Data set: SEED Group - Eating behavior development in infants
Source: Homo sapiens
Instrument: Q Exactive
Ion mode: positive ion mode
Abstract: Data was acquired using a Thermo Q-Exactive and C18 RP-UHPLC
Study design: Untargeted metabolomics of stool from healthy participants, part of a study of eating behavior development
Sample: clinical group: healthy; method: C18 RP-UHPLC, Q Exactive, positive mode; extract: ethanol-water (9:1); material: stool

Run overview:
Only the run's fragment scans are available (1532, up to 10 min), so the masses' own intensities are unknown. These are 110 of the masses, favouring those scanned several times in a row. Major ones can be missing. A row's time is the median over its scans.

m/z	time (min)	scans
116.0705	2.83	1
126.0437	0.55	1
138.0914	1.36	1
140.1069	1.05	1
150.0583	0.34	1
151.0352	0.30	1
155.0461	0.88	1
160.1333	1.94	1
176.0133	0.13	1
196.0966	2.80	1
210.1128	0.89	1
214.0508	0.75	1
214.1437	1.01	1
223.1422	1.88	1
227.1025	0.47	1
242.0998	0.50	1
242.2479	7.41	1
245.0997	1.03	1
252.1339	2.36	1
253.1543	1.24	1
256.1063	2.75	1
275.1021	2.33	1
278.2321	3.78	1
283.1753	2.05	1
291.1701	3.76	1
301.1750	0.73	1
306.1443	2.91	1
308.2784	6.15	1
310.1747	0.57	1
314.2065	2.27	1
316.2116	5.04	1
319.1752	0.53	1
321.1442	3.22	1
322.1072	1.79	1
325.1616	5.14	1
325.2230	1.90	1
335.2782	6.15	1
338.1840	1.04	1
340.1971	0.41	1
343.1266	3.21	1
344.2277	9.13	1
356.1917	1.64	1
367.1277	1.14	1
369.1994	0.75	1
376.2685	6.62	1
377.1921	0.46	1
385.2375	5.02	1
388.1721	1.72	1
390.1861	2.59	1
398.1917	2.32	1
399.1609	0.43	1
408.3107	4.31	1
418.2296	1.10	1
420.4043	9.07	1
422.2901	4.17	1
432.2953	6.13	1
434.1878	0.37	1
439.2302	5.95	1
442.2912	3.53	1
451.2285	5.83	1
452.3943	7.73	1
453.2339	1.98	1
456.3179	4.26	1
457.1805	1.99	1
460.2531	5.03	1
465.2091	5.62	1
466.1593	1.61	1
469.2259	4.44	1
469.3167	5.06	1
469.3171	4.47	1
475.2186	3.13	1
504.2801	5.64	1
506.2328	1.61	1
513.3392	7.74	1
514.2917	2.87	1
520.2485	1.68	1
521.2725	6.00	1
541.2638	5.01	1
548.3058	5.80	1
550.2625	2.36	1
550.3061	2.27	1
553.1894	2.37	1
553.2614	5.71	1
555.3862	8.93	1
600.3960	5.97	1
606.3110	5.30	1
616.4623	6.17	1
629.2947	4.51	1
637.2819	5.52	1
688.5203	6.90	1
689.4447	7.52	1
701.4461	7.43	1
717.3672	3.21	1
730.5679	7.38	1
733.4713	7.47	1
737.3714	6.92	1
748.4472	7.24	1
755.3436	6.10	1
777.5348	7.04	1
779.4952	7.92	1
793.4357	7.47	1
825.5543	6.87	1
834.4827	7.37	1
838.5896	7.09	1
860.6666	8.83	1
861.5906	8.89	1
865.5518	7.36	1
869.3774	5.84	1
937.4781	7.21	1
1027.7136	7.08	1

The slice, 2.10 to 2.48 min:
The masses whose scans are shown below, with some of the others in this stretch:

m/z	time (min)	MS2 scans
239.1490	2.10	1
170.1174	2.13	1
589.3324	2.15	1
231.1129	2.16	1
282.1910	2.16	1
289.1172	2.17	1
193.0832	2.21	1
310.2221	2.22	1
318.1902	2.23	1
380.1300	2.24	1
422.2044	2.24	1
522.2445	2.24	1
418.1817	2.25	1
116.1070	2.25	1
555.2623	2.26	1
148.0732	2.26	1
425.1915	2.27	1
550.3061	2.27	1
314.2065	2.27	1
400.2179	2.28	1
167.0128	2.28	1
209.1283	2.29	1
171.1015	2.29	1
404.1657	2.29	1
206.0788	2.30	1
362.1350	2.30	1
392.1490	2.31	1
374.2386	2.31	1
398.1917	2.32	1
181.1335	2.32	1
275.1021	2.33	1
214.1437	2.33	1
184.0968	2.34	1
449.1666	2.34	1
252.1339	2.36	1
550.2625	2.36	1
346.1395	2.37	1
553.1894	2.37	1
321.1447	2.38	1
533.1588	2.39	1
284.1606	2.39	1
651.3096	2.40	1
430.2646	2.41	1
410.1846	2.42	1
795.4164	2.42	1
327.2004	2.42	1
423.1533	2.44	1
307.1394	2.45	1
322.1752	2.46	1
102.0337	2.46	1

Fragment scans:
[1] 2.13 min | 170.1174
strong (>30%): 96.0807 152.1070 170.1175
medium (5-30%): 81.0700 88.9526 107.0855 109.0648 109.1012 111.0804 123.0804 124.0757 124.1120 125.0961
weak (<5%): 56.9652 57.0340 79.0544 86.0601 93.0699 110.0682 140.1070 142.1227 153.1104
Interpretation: Likely formula C9H15NO2 ([M+H]+, ion C9H16NO2+). Estimated probability 0.81.
Fragment ions: m/z 170.1175 C9H16NO2+ (precursor); m/z 152.1070 C9H14NO+; m/z 142.1227 C8H16NO+; m/z 140.1070 C8H14NO+; m/z 125.0961 C8H13O+; m/z 124.1120 C8H14N+; m/z 124.0757 C7H10NO+; m/z 123.0804 C8H11O+; m/z 111.0804 C7H11O+; m/z 109.1012 C8H13+; m/z 109.0648 C7H9O+; m/z 107.0855 C8H11+; m/z 96.0807 C6H10N+; m/z 93.0699 C7H9+; m/z 86.0601 C4H8NO+; m/z 81.0700 C6H9+; m/z 79.0544 C6H7+; m/z 57.0340 C3H5O+

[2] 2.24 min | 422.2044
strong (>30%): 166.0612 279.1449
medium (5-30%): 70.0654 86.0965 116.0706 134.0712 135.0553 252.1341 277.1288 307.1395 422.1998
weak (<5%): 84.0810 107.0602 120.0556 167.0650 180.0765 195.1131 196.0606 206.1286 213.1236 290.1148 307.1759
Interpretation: Fragments with one fitting formula: 134.0712 C7H8N3+, 116.0706 C5H10NO2+, 86.0965 C5H12N+, 70.0654 C4H8N+. Candidate ion formulas, none certain: C19H28N5O6+ 0.08.

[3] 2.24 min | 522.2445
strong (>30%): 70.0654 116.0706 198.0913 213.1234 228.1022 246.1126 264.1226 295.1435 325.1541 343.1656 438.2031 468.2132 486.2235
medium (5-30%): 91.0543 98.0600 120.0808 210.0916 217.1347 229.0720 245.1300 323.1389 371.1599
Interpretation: Likely formula C25H35N3O9 ([M+H]+, ion C25H36N3O9+). Estimated probability 0.91. Likely class: Carboxylic acids and derivatives.
Chance of each structure for C25H35N3O9 [M+H]+: O=C(CNC(Cc1ccccc1)C(=O)N1CCCC1C(=O)N1CCCC1C(=O)O)C(O)C(O)C(O)CO (in silico): 14%; O=C(O)C1CCCN1C(=O)C1CCCN1C(=O)C(Cc1ccccc1)NCC1(O)OC(CO)C(O)C1O (in silico): 4%; something else: 82%
Fragment ions: m/z 486.2235 C25H32N3O7+; m/z 468.2132 C25H30N3O6+; m/z 438.2031 C24H28N3O5+; m/z 371.1599 C20H23N2O5+; m/z 343.1656 C19H23N2O4+; m/z 325.1541 C19H21N2O3+; m/z 295.1435 C18H19N2O2+; m/z 264.1226 C14H18NO4+; m/z 246.1126 C14H16NO3+; m/z 228.1022 C14H14NO2+; m/z 213.1234 C10H17N2O3+; m/z 210.0916 C14H12NO+; m/z 198.0913 C13H12NO+; m/z 120.0808 C8H10N+; m/z 116.0706 C5H10NO2+; m/z 98.0600 C5H8NO+; m/z 91.0543 C7H7+; m/z 70.0654 C4H8N+

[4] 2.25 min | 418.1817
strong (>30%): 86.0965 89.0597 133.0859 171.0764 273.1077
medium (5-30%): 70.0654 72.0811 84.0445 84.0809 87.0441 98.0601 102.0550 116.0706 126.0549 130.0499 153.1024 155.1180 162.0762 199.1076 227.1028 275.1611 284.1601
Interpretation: Tentative composition C17H28N3O9+. Estimated probability 0.57.
Fragment ions: m/z 284.1601 C13H22N3O4+; m/z 275.1611 C12H23N2O5+; m/z 273.1077 C11H17N2O6+; m/z 227.1028 C10H15N2O4+; m/z 199.1076 C9H15N2O3+; m/z 171.0764 C7H11N2O3+; m/z 162.0762 C6H12NO4+; m/z 155.1180 C8H15N2O+; m/z 153.1024 C8H13N2O+; m/z 130.0499 C5H8NO3+; m/z 126.0549 C6H8NO2+; m/z 116.0706 C5H10NO2+; m/z 102.0550 C4H8NO2+; m/z 98.0601 C5H8NO+; m/z 89.0597 C4H9O2+; m/z 87.0441 C4H7O2+; m/z 86.0965 C5H12N+; m/z 84.0809 C5H10N+; m/z 84.0445 C4H6NO+; m/z 72.0811 C4H10N+; m/z 70.0654 C4H8N+

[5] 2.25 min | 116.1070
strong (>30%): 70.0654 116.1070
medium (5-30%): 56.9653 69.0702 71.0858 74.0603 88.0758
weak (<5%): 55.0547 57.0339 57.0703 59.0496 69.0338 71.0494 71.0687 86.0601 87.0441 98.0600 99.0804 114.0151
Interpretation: The ion is C6H14NO+. Estimated probability 1.00. Likely class: Fatty Acyls.
Fragment ions: m/z 116.1070 C6H14NO+ (precursor); m/z 99.0804 C6H11O+; m/z 88.0758 C4H10NO+; m/z 74.0603 C3H8NO+; m/z 71.0858 C5H11+; m/z 71.0494 C4H7O+; m/z 70.0654 C4H8N+; m/z 69.0702 C5H9+; m/z 59.0496 C3H7O+

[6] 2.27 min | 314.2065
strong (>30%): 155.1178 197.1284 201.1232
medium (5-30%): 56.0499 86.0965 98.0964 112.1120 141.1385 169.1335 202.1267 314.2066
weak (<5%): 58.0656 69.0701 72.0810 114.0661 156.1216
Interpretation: Likely formula C15H27N3O4 ([M+H]+, ion C15H28N3O4+). Estimated probability 0.78. Likely class: Carboxylic acids and derivatives.
Fragment ions: m/z 314.2066 C15H28N3O4+ (precursor); m/z 201.1232 C9H17N2O3+; m/z 197.1284 C10H17N2O2+; m/z 169.1335 C9H17N2O+; m/z 155.1178 C8H15N2O+; m/z 141.1385 C8H17N2+; m/z 114.0661 C4H8N3O+; m/z 112.1120 C7H14N+; m/z 98.0964 C6H12N+; m/z 86.0965 C5H12N+; m/z 72.0810 C4H10N+; m/z 69.0701 C5H9+; m/z 56.0499 C3H6N+

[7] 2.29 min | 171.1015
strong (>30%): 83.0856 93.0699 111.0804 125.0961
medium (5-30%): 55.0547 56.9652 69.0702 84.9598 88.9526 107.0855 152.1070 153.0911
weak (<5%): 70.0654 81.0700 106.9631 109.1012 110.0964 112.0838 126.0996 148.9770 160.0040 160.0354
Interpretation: The ion is C9H15O3+. Estimated probability 1.00.
Fragment ions: m/z 153.0911 C9H13O2+; m/z 125.0961 C8H13O+; m/z 111.0804 C7H11O+; m/z 107.0855 C8H11+; m/z 93.0699 C7H9+; m/z 83.0856 C6H11+; m/z 69.0702 C5H9+; m/z 55.0547 C4H7+

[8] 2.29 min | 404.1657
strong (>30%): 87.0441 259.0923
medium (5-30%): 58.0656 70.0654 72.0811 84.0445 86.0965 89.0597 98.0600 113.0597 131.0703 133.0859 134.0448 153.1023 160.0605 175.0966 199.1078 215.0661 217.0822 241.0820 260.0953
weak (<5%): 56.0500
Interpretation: Candidate ion formulas, none certain: C16H26N3O9+ 0.72. Assuming C16H26N3O9+: assigned product ions: 259.0923 C10H15N2O6+, 241.0820 C10H13N2O5+, 217.0822 C8H13N2O5+, 215.0661 C8H11N2O5+, 199.1078 C9H15N2O3+, 175.0966 C8H15O4+, 160.0605 C6H10NO4+, 153.1023 C8H13N2O+, 134.0448 C4H8NO4+, 131.0703 C6H11O3+, 113.0597 C6H9O2+, 98.0600 C5H8NO+, 89.0597 C4H9O2+, 87.0441 C4H7O2+, 86.0965 C5H12N+, 84.0445 C4H6NO+, 72.0811 C4H10N+, 70.0654 C4H8N+, 58.0656 C3H8N+, 56.0500 C3H6N+.

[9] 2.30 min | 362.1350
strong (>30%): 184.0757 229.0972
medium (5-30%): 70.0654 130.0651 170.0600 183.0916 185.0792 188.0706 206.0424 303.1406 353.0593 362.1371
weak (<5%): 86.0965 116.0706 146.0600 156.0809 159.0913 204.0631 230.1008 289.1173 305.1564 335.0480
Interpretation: Candidate ion formulas, none certain: C17H20N3O6+ 0.77; C13H26NNaO7P+ 0.20. If right, neutral C17H19N3O6, [M+H]+. Assuming C17H20N3O6+: fragments: 229.0972 C13H13N2O2+, 188.0706 C11H10NO2+, 184.0757 C12H10NO+, 183.0916 C12H11N2+, 170.0600 C11H8NO+, 146.0600 C9H8NO+, 130.0651 C9H8N+, 70.0654 C4H8N+.

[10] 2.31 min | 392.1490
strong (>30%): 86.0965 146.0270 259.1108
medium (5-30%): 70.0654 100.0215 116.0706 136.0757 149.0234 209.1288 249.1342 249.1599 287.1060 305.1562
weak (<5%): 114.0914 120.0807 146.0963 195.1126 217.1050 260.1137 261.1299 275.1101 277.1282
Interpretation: Tentative composition C15H26N3O7S+. Estimated probability 0.51.
Fragment ions: m/z 287.1060 C12H19N2O4S+; m/z 259.1108 C11H19N2O3S+; m/z 249.1599 C14H21N2O2+; m/z 249.1342 C11H21O6+; m/z 209.1288 C11H17N2O2+; m/z 195.1126 C10H15N2O2+; m/z 149.0234 C8H5O3+; m/z 146.0270 C5H8NO2S+; m/z 136.0757 C8H10NO+; m/z 116.0706 C5H10NO2+; m/z 114.0914 C6H12NO+; m/z 100.0215 C4H6NS+; m/z 86.0965 C5H12N+; m/z 70.0654 C4H8N+

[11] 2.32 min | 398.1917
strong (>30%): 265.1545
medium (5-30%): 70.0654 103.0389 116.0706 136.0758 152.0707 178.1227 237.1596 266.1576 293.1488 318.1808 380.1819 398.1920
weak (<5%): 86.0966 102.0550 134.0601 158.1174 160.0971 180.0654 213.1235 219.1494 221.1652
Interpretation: Tentative composition C18H28N3O7+. Another ion of the same compound would help confirm this. Estimated probability 0.55.
Fragment ions: m/z 398.1920 C18H28N3O7+ (precursor); m/z 380.1819 C18H26N3O6+; m/z 318.1808 C17H24N3O3+; m/z 293.1488 C15H21N2O4+; m/z 265.1545 C14H21N2O3+; m/z 237.1596 C13H21N2O2+; m/z 219.1494 C13H19N2O+; m/z 213.1235 C10H17N2O3+; m/z 180.0654 C9H10NO3+; m/z 178.1227 C11H16NO+; m/z 152.0707 C8H10NO2+; m/z 136.0758 C8H10NO+; m/z 134.0601 C8H8NO+; m/z 116.0706 C5H10NO2+; m/z 103.0389 C4H7O3+; m/z 86.0966 C5H12N+; m/z 70.0654 C4H8N+

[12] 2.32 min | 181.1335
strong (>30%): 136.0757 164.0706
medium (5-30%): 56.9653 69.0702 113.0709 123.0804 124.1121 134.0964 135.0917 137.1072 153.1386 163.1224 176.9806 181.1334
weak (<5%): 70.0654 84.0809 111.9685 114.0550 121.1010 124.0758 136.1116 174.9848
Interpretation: Likely formula C10H16N2O ([M+H]+, ion C10H17N2O+). Estimated probability 0.83.
Fragment ions: m/z 181.1334 C10H17N2O+ (precursor); m/z 163.1224 C10H15N2+; m/z 153.1386 C9H17N2+; m/z 137.1072 C8H13N2+; m/z 136.1116 C9H14N+; m/z 136.0757 C8H10NO+; m/z 135.0917 C8H11N2+; m/z 134.0964 C9H12N+; m/z 124.1121 C8H14N+; m/z 123.0804 C8H11O+; m/z 113.0709 C5H9N2O+; m/z 69.0702 C5H9+

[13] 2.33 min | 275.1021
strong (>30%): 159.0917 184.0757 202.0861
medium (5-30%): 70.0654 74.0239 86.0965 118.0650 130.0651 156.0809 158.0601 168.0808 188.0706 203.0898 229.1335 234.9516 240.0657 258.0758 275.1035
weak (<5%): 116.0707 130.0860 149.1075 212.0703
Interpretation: Formula C14H14N2O4 ([M+H]+), rings plus double bonds: 9. No structure assigned.
Fragment ions: m/z 275.1035 C14H15N2O4+ (precursor); m/z 258.0758 C14H12NO4+; m/z 240.0657 C14H10NO3+; m/z 212.0703 C13H10NO2+; m/z 202.0861 C12H12NO2+; m/z 188.0706 C11H10NO2+; m/z 184.0757 C12H10NO+; m/z 168.0808 C12H10N+; m/z 159.0917 C10H11N2+; m/z 158.0601 C10H8NO+; m/z 156.0809 C11H10N+; m/z 130.0651 C9H8N+; m/z 118.0650 C8H8N+; m/z 116.0707 C5H10NO2+; m/z 74.0239 C2H4NO2+; m/z 70.0654 C4H8N+

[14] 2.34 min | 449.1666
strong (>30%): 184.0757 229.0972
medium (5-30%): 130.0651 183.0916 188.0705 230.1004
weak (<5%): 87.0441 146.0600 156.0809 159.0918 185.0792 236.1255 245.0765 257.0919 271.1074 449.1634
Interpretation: Candidate ion formulas, none certain: C20H25N4O8+ 0.52. If right, neutral C20H24N4O8, [M+H]+. Assuming C20H25N4O8+: peaks explained: 245.0765 C9H13N2O6+, 229.0972 C13H13N2O2+, 188.0705 C11H10NO2+, 184.0757 C12H10NO+, 183.0916 C12H11N2+, 130.0651 C9H8N+.

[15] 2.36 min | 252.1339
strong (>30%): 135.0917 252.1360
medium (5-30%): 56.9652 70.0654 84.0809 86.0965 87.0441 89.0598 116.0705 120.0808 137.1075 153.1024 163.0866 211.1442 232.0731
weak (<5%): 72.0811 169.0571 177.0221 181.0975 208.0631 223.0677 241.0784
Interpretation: Tentative composition C12H18N3O3+. Estimated probability 0.60.
Fragment ions: m/z 252.1360 C12H18N3O3+ (precursor); m/z 181.0975 C9H13N2O2+; m/z 163.0866 C9H11N2O+; m/z 153.1024 C8H13N2O+; m/z 137.1075 C8H13N2+; m/z 135.0917 C8H11N2+; m/z 120.0808 C8H10N+; m/z 116.0705 C5H10NO2+; m/z 87.0441 C4H7O2+; m/z 86.0965 C5H12N+; m/z 84.0809 C5H10N+; m/z 72.0811 C4H10N+; m/z 70.0654 C4H8N+

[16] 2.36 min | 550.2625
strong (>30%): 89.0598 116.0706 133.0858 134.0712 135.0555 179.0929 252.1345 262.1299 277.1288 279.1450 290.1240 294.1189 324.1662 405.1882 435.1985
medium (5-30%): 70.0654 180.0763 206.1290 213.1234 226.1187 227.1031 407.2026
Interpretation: Fragments with one fitting formula: 134.0712 C7H8N3+, 116.0706 C5H10NO2+, 89.0598 C4H9O2+, 70.0654 C4H8N+. Possible markers: 89.0598 (polyethylene glycol unit), 70.0654 (proline immonium).

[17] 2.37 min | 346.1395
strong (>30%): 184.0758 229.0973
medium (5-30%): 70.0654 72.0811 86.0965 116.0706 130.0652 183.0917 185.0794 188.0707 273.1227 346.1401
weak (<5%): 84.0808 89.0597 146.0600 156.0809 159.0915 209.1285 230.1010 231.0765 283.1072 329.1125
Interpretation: Best formula C17H19N3O5 as [M+H]+; not identified further.
Fragment ions: m/z 346.1401 C17H20N3O5+ (precursor); m/z 273.1227 C15H17N2O3+; m/z 229.0973 C13H13N2O2+; m/z 188.0707 C11H10NO2+; m/z 184.0758 C12H10NO+; m/z 183.0917 C12H11N2+; m/z 156.0809 C11H10N+; m/z 130.0652 C9H8N+; m/z 116.0706 C5H10NO2+; m/z 86.0965 C5H12N+; m/z 72.0811 C4H10N+; m/z 70.0654 C4H8N+

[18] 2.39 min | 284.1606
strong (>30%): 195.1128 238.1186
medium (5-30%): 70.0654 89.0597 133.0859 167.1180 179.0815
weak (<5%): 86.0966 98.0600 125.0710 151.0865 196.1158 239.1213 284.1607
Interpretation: Tentative composition C13H22N3O4+. Estimated probability 0.59.
Chance of each structure for C13H21N3O4 [M+H]+: CCOC(=O)NC(=O)C(C=NN1CCCCC1)=C(C)O: 19%; Pro-Pro-Ala, CC(NC(=O)C1CCCN1C(=O)C1CCCN1)C(=O)O: 4%; something else: 77%
Fragment ions: m/z 284.1607 C13H22N3O4+ (precursor); m/z 238.1186 C11H16N3O3+; m/z 195.1128 C10H15N2O2+; m/z 179.0815 C9H11N2O2+; m/z 167.1180 C9H15N2O+; m/z 151.0865 C8H11N2O+; m/z 125.0710 C6H9N2O+; m/z 89.0597 C4H9O2+; m/z 70.0654 C4H8N+

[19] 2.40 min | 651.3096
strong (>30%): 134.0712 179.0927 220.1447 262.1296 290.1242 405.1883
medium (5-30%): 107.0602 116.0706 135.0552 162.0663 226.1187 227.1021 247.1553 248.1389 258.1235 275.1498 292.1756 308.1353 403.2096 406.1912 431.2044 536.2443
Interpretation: Fragments with one fitting formula: 134.0712 C7H8N3+, 116.0706 C5H10NO2+, 107.0602 C6H7N2+.

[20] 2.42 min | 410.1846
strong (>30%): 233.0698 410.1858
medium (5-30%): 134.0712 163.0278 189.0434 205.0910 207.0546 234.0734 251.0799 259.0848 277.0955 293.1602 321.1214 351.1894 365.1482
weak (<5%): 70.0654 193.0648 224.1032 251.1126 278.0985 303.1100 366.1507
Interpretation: Fragments with one fitting formula: 134.0712 C7H8N3+, 70.0654 C4H8N+.

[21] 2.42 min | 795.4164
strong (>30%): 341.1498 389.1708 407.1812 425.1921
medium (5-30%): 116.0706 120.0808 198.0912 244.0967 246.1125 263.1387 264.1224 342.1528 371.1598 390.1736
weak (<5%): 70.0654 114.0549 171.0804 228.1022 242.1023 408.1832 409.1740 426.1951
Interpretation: Fragments with one fitting formula: 120.0808 C8H10N+, 116.0706 C5H10NO2+.

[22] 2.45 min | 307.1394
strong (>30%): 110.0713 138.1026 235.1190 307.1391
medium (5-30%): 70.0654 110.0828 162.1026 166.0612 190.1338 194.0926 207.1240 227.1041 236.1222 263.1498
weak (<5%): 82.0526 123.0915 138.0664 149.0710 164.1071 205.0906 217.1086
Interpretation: Fragments with one fitting formula: 162.1026 C9H12N3+, 138.1026 C7H12N3+, 110.0713 C5H8N3+, 70.0654 C4H8N+. Possible markers: 110.0713 (histidine immonium), 70.0654 (proline immonium). Candidate ion formulas, none certain: C14H19N4O4+ 0.14.

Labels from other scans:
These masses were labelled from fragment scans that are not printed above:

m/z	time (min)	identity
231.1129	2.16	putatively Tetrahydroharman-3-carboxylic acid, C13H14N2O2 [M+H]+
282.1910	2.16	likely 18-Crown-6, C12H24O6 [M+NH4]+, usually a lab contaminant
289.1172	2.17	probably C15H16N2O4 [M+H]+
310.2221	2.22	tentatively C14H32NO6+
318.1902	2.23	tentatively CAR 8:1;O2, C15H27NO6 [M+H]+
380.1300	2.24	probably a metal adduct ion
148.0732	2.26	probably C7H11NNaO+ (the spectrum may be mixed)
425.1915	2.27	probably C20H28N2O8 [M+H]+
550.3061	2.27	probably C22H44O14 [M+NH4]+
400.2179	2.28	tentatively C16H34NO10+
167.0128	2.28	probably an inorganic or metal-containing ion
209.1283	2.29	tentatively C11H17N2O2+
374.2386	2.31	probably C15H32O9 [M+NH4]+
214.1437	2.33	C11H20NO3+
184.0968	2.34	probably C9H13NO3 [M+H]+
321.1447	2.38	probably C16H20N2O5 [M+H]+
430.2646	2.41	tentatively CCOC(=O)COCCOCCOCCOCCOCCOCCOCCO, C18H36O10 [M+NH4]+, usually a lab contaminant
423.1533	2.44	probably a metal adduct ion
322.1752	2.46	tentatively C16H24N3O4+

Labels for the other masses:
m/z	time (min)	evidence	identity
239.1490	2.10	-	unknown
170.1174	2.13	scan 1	probably C9H15NO2 [M+H]+
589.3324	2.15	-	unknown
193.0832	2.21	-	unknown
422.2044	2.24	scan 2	unknown
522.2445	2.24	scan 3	probably C25H35N3O9 [M+H]+
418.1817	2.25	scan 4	tentatively C17H28N3O9+
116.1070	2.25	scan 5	C6H14NO+
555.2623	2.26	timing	probably [M+Na]+ of the molecule that gives 550.3061 (C22H44O14)
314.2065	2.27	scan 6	probably C15H27N3O4 [M+H]+
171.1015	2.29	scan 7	C9H15O3+
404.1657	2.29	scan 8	unknown
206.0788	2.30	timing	probably [M+Na]+ of the molecule that gives 184.0968 (C9H13NO3)
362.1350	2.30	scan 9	unknown
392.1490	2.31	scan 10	tentatively C15H26N3O7S+
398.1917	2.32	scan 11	tentatively C18H28N3O7+
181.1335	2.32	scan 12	probably C10H16N2O [M+H]+
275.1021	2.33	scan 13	probably C14H14N2O4 [M+H]+
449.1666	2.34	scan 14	unknown
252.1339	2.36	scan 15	tentatively C12H18N3O3+
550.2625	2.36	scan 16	unknown
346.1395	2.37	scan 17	probably C17H19N3O5 [M+H]+
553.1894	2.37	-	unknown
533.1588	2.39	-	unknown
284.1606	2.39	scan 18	tentatively C13H22N3O4+
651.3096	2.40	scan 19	unknown
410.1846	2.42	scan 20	unknown
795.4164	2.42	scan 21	unknown
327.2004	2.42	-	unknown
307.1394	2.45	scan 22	unknown
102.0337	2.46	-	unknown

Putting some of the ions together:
- At 2.27 min, 2 masses probably come from one molecule, C22H44O14: 550.3061 [M+NH4]+ and 555.2623 [M+Na]+.
- At 2.34 min, 2 masses probably come from one molecule, C9H13NO3: 184.0968 [M+H]+ and 206.0788 [M+Na]+.